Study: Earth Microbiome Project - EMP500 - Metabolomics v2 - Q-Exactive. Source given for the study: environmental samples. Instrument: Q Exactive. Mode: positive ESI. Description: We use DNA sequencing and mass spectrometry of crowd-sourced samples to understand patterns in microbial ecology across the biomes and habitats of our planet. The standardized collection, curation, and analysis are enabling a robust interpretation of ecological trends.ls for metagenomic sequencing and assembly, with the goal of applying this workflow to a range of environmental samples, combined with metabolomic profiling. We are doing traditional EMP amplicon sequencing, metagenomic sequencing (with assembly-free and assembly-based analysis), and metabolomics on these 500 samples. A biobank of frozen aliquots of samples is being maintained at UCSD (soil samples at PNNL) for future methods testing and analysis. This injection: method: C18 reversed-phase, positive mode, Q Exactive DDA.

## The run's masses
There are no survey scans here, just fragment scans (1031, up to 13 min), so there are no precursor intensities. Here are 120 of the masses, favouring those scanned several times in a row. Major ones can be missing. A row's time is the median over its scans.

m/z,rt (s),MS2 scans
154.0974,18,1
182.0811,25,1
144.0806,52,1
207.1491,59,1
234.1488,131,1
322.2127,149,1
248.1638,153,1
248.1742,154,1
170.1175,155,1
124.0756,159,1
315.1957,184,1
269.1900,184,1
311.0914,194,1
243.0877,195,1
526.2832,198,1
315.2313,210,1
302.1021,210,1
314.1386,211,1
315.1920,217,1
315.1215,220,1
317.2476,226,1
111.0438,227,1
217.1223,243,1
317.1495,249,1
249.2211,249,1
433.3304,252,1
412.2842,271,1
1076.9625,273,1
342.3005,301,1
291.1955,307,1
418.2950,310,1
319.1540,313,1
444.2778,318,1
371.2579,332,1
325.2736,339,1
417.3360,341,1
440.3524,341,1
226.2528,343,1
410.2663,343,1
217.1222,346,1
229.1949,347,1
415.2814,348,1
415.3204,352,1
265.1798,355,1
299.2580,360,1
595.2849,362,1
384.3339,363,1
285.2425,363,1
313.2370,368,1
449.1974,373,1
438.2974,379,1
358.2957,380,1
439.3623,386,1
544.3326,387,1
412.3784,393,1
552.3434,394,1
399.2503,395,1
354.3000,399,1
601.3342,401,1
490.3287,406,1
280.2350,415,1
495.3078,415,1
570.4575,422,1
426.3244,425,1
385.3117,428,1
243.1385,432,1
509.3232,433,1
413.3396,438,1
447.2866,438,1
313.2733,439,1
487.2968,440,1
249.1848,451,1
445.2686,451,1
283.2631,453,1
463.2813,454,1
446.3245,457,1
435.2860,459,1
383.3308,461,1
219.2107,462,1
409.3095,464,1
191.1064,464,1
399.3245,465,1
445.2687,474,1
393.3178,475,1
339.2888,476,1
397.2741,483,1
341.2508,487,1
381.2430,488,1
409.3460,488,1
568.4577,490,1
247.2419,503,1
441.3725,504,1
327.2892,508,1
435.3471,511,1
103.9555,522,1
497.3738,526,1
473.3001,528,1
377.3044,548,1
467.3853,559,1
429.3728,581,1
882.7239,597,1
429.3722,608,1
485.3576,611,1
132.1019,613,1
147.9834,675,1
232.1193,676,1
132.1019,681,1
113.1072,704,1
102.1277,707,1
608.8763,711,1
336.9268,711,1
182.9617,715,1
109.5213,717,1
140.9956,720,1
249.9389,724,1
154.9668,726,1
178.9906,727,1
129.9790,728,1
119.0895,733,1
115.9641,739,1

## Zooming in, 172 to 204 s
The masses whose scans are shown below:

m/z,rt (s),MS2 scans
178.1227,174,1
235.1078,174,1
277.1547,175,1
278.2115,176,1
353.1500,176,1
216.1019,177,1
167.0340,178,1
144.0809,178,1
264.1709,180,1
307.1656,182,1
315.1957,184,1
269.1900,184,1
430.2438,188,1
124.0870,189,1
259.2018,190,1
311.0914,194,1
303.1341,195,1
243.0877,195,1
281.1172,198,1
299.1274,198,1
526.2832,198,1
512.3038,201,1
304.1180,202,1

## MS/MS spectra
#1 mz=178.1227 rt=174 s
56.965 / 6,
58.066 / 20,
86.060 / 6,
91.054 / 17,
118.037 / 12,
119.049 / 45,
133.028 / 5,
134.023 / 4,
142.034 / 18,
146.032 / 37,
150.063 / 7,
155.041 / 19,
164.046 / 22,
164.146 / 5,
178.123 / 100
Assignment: Neutral losses: C3H9N to 119.049. The ion is C11H16NO+. This scan alone may not settle the call.

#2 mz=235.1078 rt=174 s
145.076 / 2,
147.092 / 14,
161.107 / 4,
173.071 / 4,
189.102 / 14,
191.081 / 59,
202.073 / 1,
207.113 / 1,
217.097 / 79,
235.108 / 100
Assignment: Neutral losses: H2O to 217.097, CH2O2 to 189.102. Tentatively 4-(2-hydroxyethyl)-6,7-dimethyl-1H-quinoxaline-2,3-dione, Cc1cc2[nH]c(=O)c(=O)n(CCO)c2cc1C (C12H14N2O3, [M+H]+).
Chance of each structure for C12H14N2O3 [M+H]+:
  4-(2-hydroxyethyl)-6,7-dimethyl-1H-quinoxaline-2,3-dione, Cc1cc2[nH]c(=O)c(=O)n(CCO)c2cc1C: 0.56
  not listed: 0.44

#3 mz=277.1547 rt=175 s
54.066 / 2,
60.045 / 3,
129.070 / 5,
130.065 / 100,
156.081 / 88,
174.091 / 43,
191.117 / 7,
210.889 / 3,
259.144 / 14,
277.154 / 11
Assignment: Best ion formula, uncertain: C15H21N2O3+. Likely class: Indoles and derivatives.

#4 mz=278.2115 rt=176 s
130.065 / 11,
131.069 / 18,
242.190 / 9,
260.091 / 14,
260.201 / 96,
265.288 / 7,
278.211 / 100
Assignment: The ion is C17H28NO2+.
Chance of each structure for C17H27NO2 [M+H]+:
  CC1CC(=O)C23CCCN(C)CCC=C2C(O)CC3C1: 0.07
  CC1=CC(O)C23CCCN(C)CCC=C2C(O)CC3C1 (in silico): 0.03
  not listed: 0.90

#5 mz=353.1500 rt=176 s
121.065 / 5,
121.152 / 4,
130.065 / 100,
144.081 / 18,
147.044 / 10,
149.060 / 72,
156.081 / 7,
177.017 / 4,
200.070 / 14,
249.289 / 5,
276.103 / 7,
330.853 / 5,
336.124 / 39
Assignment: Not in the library, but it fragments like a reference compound (O=C(O)C(Cc1c[nH]c2ccccc12)NCC=Cc1ccccc1) offset by +31.9898 = +O2. Likely C20H20N2O4, observed as [M+H]+. Most simply two more oxygens, position undetermined. Treat the relationship as a lead only.

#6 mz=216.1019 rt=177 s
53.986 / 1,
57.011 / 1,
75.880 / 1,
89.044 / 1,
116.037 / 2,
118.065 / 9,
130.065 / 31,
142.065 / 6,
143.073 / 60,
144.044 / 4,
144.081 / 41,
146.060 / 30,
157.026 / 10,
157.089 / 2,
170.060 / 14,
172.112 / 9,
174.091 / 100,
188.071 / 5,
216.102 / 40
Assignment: The ion is C13H14NO2+. Likely class: Indoles and derivatives.

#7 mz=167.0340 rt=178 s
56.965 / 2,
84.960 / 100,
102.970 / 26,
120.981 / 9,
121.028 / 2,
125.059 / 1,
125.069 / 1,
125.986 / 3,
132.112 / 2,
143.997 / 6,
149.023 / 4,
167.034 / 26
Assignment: Likely calcium adduct ion: CaC3H10N3ONa+.

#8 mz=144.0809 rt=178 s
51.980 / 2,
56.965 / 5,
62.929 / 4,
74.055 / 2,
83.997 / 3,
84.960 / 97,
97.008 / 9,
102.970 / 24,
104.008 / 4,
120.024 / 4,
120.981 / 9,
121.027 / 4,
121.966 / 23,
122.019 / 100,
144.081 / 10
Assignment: Best ion formula, uncertain: C10H10N+. May be an in-source fragment. Much of the strong signal is not assigned to this ion.

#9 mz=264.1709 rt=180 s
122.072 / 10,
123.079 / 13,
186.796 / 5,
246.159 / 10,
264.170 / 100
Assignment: Neutral losses: H2O to 246.159. Best ion formula, uncertain: C14H22N3O2+.

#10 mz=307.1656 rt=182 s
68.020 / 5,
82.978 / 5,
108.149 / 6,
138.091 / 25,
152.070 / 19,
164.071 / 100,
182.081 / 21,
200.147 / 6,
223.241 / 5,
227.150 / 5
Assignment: The ion is C16H23N2O4+.

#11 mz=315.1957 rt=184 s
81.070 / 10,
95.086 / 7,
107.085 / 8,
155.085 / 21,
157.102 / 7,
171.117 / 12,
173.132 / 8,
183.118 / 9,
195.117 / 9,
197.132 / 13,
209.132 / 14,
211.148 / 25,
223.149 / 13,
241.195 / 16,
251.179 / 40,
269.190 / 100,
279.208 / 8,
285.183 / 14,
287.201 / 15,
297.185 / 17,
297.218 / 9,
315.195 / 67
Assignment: The ion is C20H27O3+. Likely class: Prenol lipids.

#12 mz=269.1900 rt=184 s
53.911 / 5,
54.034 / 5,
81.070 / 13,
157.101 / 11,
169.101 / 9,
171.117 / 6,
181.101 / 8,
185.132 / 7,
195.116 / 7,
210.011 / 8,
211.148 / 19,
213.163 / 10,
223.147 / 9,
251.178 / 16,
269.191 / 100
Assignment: The ion is C19H25O+. Likely class: Steroids and steroid derivatives.

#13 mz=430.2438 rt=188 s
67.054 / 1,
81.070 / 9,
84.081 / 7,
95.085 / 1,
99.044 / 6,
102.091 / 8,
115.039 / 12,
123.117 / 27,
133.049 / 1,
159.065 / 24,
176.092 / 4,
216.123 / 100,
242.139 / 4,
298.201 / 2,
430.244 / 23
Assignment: [M+H]+ of C21H35NO8, probably COC(=O)CCC(=O)OCCN1C(C)(C)CC(OC(=O)CCC(=O)OC)CC1(C)C. Likely class: Carboxylic acids and derivatives.
Chance of each structure for C21H35NO8 [M+H]+:
  COC(=O)CCC(=O)OCCN1C(C)(C)CC(OC(=O)CCC(=O)OC)CC1(C)C: 0.78
  not listed: 0.22

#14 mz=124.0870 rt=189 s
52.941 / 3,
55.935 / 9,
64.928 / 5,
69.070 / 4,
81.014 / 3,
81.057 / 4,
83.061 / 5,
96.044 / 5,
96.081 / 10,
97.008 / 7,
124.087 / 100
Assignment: The ion is C6H10N3+. This scan alone may not settle the call.

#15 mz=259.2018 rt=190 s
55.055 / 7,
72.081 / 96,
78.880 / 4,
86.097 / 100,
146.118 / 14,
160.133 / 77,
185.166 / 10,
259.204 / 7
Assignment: C13H27N2O3+; most likely C13H26N2O3 as [M+H]+. No structure assigned. Likely class: Carboxylic acids and derivatives.
Chance of each structure for C13H26N2O3 [M+H]+:
  CCOC(=O)C(NC(=O)C(N)C(C)C)C(C)CC (in silico): 0.13
  not listed: 0.87

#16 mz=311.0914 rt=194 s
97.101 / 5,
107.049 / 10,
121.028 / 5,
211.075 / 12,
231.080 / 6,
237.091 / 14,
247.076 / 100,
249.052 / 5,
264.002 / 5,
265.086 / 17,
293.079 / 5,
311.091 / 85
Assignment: C18H15O5+; most likely C18H14O5 as [M+H]+. No structure assigned.

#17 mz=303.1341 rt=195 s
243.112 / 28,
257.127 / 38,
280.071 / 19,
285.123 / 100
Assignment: Neutral losses: H2O to 285.123, CH2O2 to 257.127, C2H4O2 to 243.112. C16H19N2O4+; most likely C16H18N2O4 as [M+H]+. No structure assigned.

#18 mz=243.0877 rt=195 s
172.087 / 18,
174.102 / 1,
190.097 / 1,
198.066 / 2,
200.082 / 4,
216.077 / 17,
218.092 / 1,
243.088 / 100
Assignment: lumichrome, C12H10N4O2, [M+H]+, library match (level 2). SMILES Cc1cc2nc3nc(O)nc(O)c3nc2cc1C. (Pteridines and derivatives)

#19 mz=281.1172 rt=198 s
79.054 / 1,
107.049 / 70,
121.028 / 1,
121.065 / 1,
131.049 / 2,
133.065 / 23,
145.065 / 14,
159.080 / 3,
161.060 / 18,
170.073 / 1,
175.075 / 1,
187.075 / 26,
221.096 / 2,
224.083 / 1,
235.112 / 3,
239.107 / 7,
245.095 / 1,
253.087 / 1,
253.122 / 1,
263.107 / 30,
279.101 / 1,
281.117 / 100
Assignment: The ion is C18H17O3+.

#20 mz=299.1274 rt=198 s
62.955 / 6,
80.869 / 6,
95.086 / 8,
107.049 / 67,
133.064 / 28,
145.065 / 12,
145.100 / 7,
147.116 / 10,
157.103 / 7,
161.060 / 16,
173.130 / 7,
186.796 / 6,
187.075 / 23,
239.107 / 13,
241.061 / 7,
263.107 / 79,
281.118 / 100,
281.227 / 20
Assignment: Tentative: Enterolactone (C18H18O4, [M+H]+), c1c(O)cccc1CC1C(=O)OCC1Cc1cccc(O)c1, or a close isomer. Belongs to Furanoid lignans.

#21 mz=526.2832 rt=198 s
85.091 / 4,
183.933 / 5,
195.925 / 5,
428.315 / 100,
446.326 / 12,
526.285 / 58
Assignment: Neutral losses: SO3 to 446.326. Best ion formula, uncertain: C27H44NO7S+. Likely class: Steroids and steroid derivatives.

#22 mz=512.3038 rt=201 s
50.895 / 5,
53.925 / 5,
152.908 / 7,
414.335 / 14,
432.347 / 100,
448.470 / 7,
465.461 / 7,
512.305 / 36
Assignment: Neutral losses: SO3 to 432.347. Best ion formula, uncertain: C27H46NO6S+. Likely class: Steroids and steroid derivatives.

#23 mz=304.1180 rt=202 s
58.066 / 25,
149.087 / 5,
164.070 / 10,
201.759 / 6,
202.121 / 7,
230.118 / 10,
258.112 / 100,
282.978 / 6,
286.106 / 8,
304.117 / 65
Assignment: The ion is C16H18NO5+.

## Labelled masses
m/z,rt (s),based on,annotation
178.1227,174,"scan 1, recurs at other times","probably C11H16NO+ (perhaps background, or a peak's tail)"
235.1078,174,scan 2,"tentatively 4-(2-hydroxyethyl)-6,7-dimethyl-1H-quinoxaline-2,3-dione, C12H14N2O3 [M+H]+"
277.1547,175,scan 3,tentatively C15H21N2O3+
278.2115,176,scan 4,C17H28NO2+
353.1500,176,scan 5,probably C20H20N2O4 [M+H]+
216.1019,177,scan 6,C13H14NO2+
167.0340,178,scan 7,probably a calcium adduct ion
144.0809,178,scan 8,tentatively C10H10N+ (the spectrum may be mixed)
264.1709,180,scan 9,tentatively C14H22N3O2+
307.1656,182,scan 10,C16H23N2O4+
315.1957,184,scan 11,C20H27O3+
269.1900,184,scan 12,C19H25O+
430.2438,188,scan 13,"likely COC(=O)CCC(=O)OCCN1C(C)(C)CC(OC(=O)CCC(=O)OC)CC1(C)C, C21H35NO8 [M+H]+, usually a lab contaminant"
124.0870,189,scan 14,probably C6H10N3+
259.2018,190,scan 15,probably C13H26N2O3 [M+H]+
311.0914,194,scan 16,probably C18H14O5 [M+H]+
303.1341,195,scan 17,probably C16H18N2O4 [M+H]+
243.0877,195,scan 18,"putatively lumichrome, C12H10N4O2 [M+H]+"
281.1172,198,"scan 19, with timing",probably [M+H-H2O]+ of the molecule that gives 299.1274 (tentatively Enterolactone or an isomer)
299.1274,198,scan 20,"tentatively Enterolactone or an isomer, C18H18O4 [M+H]+"
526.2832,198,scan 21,tentatively C27H44NO7S+
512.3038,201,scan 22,tentatively C27H46NO6S+
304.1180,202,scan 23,C16H18NO5+

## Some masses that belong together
- At 198 s, 2 masses probably come from one molecule, tentatively Enterolactone or an isomer (C18H18O4): 299.1274 [M+H]+ and 281.1172 [M+H-H2O]+.